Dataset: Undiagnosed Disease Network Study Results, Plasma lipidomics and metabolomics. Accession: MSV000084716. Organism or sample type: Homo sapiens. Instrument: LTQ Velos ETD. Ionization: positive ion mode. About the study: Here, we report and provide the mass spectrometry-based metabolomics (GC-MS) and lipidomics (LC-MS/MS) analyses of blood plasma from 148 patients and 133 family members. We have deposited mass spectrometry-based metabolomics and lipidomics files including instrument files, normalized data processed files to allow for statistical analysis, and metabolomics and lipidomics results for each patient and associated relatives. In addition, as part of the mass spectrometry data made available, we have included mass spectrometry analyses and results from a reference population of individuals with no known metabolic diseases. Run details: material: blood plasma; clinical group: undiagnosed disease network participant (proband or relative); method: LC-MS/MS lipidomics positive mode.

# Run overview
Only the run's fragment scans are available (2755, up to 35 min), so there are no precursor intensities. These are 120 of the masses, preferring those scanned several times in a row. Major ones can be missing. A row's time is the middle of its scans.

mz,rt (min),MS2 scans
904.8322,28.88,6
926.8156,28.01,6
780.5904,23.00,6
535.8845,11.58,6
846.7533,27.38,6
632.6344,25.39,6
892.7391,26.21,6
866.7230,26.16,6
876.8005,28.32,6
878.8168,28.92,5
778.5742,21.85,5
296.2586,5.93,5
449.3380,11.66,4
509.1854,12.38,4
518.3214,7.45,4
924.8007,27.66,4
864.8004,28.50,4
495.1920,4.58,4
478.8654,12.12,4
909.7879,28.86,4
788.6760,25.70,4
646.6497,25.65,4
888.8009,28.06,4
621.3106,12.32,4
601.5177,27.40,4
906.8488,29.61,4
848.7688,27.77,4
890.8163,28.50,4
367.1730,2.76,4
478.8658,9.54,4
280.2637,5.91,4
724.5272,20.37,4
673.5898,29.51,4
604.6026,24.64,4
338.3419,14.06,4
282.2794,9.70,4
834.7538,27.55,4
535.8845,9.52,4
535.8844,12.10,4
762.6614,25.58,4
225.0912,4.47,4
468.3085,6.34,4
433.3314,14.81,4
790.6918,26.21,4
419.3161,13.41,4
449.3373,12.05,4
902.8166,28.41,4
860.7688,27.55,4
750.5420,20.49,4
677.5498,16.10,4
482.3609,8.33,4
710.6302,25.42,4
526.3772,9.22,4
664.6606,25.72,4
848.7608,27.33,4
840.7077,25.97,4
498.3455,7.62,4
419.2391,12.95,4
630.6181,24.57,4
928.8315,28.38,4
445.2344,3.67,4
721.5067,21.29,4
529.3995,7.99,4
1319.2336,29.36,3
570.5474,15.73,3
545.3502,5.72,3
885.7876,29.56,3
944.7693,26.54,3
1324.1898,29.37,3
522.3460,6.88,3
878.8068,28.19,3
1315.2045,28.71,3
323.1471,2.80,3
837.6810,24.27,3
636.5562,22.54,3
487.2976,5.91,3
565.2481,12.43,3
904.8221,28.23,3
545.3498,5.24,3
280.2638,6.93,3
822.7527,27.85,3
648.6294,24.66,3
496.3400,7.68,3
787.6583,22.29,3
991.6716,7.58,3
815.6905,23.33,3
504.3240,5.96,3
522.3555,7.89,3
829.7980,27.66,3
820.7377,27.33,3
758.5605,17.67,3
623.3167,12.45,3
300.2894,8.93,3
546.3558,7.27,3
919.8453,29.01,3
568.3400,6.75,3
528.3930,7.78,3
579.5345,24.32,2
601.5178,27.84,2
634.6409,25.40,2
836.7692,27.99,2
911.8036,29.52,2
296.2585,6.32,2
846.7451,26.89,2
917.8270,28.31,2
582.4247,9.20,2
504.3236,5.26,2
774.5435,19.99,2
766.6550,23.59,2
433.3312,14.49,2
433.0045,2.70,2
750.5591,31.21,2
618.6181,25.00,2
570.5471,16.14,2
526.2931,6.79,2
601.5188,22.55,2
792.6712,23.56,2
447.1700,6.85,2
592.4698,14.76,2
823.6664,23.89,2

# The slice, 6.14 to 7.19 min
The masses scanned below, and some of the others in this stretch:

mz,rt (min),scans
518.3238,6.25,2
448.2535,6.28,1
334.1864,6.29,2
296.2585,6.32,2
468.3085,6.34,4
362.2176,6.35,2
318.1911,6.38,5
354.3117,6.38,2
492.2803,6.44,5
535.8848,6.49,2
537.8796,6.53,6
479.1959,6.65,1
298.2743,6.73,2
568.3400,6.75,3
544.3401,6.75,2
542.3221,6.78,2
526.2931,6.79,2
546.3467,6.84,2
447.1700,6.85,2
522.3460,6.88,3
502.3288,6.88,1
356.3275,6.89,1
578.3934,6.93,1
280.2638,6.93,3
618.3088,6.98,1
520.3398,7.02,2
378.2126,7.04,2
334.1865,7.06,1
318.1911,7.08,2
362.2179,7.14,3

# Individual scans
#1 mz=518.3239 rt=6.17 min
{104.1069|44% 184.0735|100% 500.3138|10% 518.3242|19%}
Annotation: [M+H]+ of LPC 18:3, C26H48NO7P (rule-based lipid annotation).
Peak assignments:
104.1069 C5H14NO+
184.0735 C5H15NO4P+
500.3138 C26H47NO6P+ (H2O lost)
518.3242 C26H49NO7P+ (precursor)

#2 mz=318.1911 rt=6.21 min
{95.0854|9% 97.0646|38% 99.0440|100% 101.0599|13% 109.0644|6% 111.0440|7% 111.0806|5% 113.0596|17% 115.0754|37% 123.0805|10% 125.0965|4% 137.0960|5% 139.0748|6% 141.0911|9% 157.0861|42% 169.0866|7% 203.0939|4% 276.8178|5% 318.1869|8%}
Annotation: C15H28NO6+; most likely C15H24O6 as [M+NH4]+. No structure assigned. Confidence 0.93.
Peak assignments:
95.0854 C7H11+
97.0646 C6H9O+
99.0440 C5H7O2+
101.0599 C5H9O2+
109.0644 C7H9O+
111.0440 C6H7O2+
111.0806 C7H11O+
113.0596 C6H9O2+
115.0754 C6H11O2+
123.0805 C8H11O+
125.0965 C8H13O+
137.0960 C9H13O+
139.0748 C8H11O2+
141.0911 C8H13O2+
157.0861 C8H13O3+
169.0866 C9H13O3+

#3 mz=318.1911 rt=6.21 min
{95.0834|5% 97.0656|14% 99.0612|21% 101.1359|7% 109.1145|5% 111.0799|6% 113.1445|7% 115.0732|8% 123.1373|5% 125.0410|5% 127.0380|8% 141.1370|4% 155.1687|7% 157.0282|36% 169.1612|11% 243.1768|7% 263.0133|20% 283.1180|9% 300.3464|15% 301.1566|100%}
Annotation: Composition C15H28NO6+; not identified further. A better scan would help confirm this. Some main peaks are unassigned, so the spectrum may be mixed.

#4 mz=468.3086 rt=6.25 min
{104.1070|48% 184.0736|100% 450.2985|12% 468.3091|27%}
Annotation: lysophosphatidylcholine; LPC 14:0; C22H46NO7P; [M+H]+.
Peak assignments:
104.1070 C5H14NO+
184.0736 C5H15NO4P+
450.2985 C22H45NO6P+ (H2O lost)
468.3091 C22H47NO7P+ (precursor)

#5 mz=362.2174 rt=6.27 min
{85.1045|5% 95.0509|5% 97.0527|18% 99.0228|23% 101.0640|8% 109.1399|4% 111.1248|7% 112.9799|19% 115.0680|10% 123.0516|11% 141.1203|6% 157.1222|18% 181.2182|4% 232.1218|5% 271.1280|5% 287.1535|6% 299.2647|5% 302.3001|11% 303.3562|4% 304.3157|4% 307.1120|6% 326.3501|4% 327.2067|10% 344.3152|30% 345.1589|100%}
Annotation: Composition C17H32NO7+; not identified further. A better scan would help confirm this.

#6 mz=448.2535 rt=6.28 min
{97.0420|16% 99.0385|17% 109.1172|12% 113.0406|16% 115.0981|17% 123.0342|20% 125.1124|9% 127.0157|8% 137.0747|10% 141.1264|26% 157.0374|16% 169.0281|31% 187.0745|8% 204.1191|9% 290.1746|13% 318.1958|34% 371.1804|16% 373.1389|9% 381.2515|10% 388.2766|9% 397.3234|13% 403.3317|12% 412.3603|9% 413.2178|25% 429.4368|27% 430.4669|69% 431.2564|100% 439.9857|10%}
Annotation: Losses from the precursor: H2O + NH3 to 413.2178. Low-mass fragments fit 115.0981 C4H11N4+. No formula scored well. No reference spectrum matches.

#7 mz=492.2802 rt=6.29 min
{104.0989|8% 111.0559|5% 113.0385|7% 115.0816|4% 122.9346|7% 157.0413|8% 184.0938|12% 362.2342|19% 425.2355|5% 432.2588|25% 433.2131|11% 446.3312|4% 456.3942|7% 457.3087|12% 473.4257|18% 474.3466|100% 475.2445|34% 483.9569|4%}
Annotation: Composition C23H42NO10+; not identified further. A better scan would help confirm this.

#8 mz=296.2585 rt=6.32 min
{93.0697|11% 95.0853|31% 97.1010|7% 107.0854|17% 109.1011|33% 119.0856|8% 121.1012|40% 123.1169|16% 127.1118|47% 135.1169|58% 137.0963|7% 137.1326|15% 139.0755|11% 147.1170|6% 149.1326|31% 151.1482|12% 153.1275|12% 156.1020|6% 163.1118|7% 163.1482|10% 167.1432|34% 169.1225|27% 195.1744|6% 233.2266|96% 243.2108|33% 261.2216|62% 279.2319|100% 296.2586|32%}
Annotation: Composition C18H34NO2+; not identified further. Confidence 1.00.
Peak assignments:
93.0697 C7H9+
95.0853 C7H11+
97.1010 C7H13+
107.0854 C8H11+
109.1011 C8H13+
119.0856 C9H11+
121.1012 C9H13+
123.1169 C9H15+
127.1118 C8H15O+
135.1169 C10H15+
137.0963 C9H13O+
137.1326 C10H17+
139.0755 C8H11O2+
147.1170 C11H15+
149.1326 C11H17+
151.1482 C11H19+
153.1275 C10H17O+
156.1020 C8H14NO2+
163.1482 C12H19+
167.1432 C11H19O+
169.1225 C10H17O2+
195.1744 C13H23O+
233.2266 C17H29+ (CH5NO2 lost)
243.2108 C18H27+ (2 H2O + NH3 lost)
261.2216 C18H29O+ (H2O + NH3 lost)
279.2319 C18H31O2+ (NH3 lost)
296.2586 C18H34NO2+ (precursor)

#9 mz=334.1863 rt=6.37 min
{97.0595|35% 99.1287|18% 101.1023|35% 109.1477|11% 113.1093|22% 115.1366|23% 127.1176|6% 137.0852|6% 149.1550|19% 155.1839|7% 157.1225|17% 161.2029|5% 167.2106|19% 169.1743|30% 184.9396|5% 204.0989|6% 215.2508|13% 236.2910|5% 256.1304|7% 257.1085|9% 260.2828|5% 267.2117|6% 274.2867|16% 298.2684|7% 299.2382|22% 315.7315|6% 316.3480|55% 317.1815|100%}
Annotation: Composition C15H28NO7+; not identified further. A better scan would help confirm this.

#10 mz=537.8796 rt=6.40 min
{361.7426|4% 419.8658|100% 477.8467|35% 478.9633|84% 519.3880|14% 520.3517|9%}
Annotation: Reads as inorganic or metal-containing ion. A better scan would help confirm this. Confidence 0.78.

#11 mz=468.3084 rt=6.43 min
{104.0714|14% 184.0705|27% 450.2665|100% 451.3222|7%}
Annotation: Composition C22H47NO7P+; not identified further. A better scan would help confirm this. Some main peaks are unassigned, so the spectrum may be mixed.

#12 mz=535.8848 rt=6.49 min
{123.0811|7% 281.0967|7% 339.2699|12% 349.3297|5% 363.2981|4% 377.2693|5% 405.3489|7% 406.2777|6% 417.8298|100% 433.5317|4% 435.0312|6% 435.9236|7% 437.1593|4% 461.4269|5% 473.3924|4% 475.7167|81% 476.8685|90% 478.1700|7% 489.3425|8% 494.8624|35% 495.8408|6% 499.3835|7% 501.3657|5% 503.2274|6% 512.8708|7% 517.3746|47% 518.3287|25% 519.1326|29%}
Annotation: Reads as inorganic or metal-containing ion. A better scan would help confirm this. Confidence 0.78.

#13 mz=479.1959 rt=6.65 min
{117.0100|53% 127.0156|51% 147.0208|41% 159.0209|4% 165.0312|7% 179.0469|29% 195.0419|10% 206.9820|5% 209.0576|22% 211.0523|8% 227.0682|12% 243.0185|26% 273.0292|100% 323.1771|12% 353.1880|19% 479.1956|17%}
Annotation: C21H37O8P2+; most likely C21H36O8P2 as [M+H]+. No structure assigned. Confidence 0.81.
Peak assignments:
127.0156 C2H8O4P+
147.0208 C5H8O3P+
159.0209 C6H8O3P+
165.0312 C5H10O4P+
179.0469 C6H12O4P+
195.0419 C6H12O5P+
206.9820 C2H9O7P2+
209.0576 C7H14O5P+
211.0523 C10H12O3P+
243.0185 C6H13O6P2+
273.0292 C7H15O7P2+
323.1771 C18H28O3P+
353.1880 C19H30O4P+
479.1956 C21H37O8P2+ (precursor)
Chance of each structure for C21H36O8P2 [M+H]+:
COP(=O)(OC)OCC1(CO)COP(Oc2ccc(C(C)(C)C)cc2C(C)(C)C)OC1 (in silico), p=0.13
something else, p=0.87

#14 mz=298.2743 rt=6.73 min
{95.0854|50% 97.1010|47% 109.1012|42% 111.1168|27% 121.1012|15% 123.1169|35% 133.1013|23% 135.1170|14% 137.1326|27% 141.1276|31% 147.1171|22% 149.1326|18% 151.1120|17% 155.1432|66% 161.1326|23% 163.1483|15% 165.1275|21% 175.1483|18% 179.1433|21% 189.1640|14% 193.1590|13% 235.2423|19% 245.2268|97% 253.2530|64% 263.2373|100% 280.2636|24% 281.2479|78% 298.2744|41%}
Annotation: Composition C18H36NO2+; not identified further. Confidence 1.00. Likely class: Fatty Acyls.
Peak assignments:
95.0854 C7H11+
97.1010 C7H13+
109.1012 C8H13+
111.1168 C8H15+
121.1012 C9H13+
123.1169 C9H15+
133.1013 C10H13+
135.1170 C10H15+
137.1326 C10H17+
141.1276 C9H17O+
147.1171 C11H15+
149.1326 C11H17+
151.1120 C10H15O+
155.1432 C10H19O+
161.1326 C12H17+
163.1483 C12H19+
235.2423 C17H31+ (CH5NO2 lost)
245.2268 C18H29+ (2 H2O + NH3 lost)
253.2530 C17H33O+ (CH3NO lost)
263.2373 C18H31O+ (H2O + NH3 lost)
280.2636 C18H34NO+ (H2O lost)
281.2479 C18H33O2+ (NH3 lost)
298.2744 C18H36NO2+ (precursor)
Chance of each structure for C18H35NO2 [M+H]+:
CCCCCCCCCC(=O)CCCCCCCC(N)=O (in silico), p=0.13
10-oxooctadecanamide, CCCCCCCCC(=O)CCCCCCCCC(N)=O, p=0.03
something else, p=0.84

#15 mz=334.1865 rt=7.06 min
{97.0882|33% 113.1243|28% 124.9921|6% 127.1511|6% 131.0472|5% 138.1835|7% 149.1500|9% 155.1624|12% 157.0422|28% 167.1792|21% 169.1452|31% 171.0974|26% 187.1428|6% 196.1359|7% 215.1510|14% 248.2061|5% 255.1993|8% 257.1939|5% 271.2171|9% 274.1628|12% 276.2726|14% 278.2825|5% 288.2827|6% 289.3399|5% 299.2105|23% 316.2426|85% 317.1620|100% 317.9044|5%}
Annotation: Best ion formula, uncertain: C15H28NO7+. A better scan would help confirm this.

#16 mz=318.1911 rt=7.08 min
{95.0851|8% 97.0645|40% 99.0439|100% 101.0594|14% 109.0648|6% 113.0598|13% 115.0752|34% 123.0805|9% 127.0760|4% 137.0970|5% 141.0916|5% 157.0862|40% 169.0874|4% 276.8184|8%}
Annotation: C15H28NO6+; most likely C15H24O6 as [M+NH4]+. No structure assigned. Confidence 0.87.
Peak assignments:
95.0851 C7H11+
97.0645 C6H9O+
99.0439 C5H7O2+
101.0594 C5H9O2+
109.0648 C7H9O+
113.0598 C6H9O2+
115.0752 C6H11O2+
123.0805 C8H11O+
127.0760 C7H11O2+
137.0970 C9H13O+
141.0916 C8H13O2+
157.0862 C8H13O3+
Chance of each structure for C15H24O6 [M+NH4]+:
CC=COC1C(C2COC(C)(C)O2)OC2OC(C)(C)OC21, p=0.11
something else, p=0.89

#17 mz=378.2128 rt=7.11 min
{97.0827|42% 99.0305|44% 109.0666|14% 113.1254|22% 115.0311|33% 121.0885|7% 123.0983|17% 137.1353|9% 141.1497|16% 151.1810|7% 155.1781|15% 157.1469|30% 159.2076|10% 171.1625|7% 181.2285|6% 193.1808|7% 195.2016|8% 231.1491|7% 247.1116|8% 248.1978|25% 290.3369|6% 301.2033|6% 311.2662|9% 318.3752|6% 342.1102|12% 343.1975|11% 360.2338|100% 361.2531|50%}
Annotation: Best ion formula, uncertain: C17H32NO8+. A better scan would help confirm this.

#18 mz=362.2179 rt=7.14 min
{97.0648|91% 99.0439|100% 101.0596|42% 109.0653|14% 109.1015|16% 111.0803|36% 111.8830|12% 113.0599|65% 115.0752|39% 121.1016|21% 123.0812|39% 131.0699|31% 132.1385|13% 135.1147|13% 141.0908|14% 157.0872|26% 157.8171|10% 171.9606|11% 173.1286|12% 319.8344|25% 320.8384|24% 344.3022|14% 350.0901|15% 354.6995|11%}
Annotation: C17H32NO7+; most likely C17H28O7 as [M+NH4]+. No structure assigned. Confidence 0.78.
Peak assignments:
97.0648 C6H9O+
99.0439 C5H7O2+
101.0596 C5H9O2+
109.0653 C7H9O+
109.1015 C8H13+
111.0803 C7H11O+
113.0599 C6H9O2+
115.0752 C6H11O2+
121.1016 C9H13+
123.0812 C8H11O+
131.0699 C6H11O3+
141.0908 C8H13O2+

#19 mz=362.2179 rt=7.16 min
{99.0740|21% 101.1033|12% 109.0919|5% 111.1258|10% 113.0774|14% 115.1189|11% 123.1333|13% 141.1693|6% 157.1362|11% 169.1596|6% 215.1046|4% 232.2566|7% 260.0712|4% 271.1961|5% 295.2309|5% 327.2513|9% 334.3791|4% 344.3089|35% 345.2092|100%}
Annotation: Composition C17H32NO7+; not identified further. A better scan would help confirm this.

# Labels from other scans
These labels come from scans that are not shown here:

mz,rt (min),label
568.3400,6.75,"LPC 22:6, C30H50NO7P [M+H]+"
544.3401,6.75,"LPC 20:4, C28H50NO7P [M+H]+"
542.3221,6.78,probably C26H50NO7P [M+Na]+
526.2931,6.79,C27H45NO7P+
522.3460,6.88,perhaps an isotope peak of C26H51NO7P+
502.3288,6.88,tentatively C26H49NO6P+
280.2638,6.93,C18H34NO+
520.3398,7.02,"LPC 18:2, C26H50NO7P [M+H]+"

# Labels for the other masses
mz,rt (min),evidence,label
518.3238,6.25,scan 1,"LPC 18:3, C26H48NO7P [M+H]+"
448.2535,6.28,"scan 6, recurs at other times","no label (perhaps background, or a peak's tail)"
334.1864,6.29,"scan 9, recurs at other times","probably C15H28NO7+ (perhaps background, or a peak's tail)"
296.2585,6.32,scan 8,C18H34NO2+
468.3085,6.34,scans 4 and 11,"LPC 14:0, C22H46NO7P [M+H]+"
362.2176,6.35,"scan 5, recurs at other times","probably C17H32NO7+ (perhaps background, or a peak's tail)"
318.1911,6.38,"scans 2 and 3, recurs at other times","probably C15H24O6 [M+NH4]+ (perhaps background, or a peak's tail)"
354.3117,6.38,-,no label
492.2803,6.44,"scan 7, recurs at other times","probably C23H42NO10+ (perhaps background, or a peak's tail)"
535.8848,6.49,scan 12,probably an inorganic or metal-containing ion
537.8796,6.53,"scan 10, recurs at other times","probably an inorganic or metal-containing ion (perhaps background, or a peak's tail)"
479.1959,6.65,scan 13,probably C21H36O8P2 [M+H]+
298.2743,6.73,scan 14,C18H36NO2+
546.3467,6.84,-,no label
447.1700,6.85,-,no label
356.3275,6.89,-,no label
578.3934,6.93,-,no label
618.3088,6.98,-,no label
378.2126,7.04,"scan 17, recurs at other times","tentatively C17H32NO8+ (perhaps background, or a peak's tail)"
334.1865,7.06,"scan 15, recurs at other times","tentatively C15H28NO7+ (perhaps background, or a peak's tail)"
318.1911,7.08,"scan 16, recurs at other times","probably C15H24O6 [M+NH4]+ (perhaps background, or a peak's tail)"
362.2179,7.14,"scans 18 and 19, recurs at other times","probably C17H28O7 [M+NH4]+ (perhaps background, or a peak's tail)"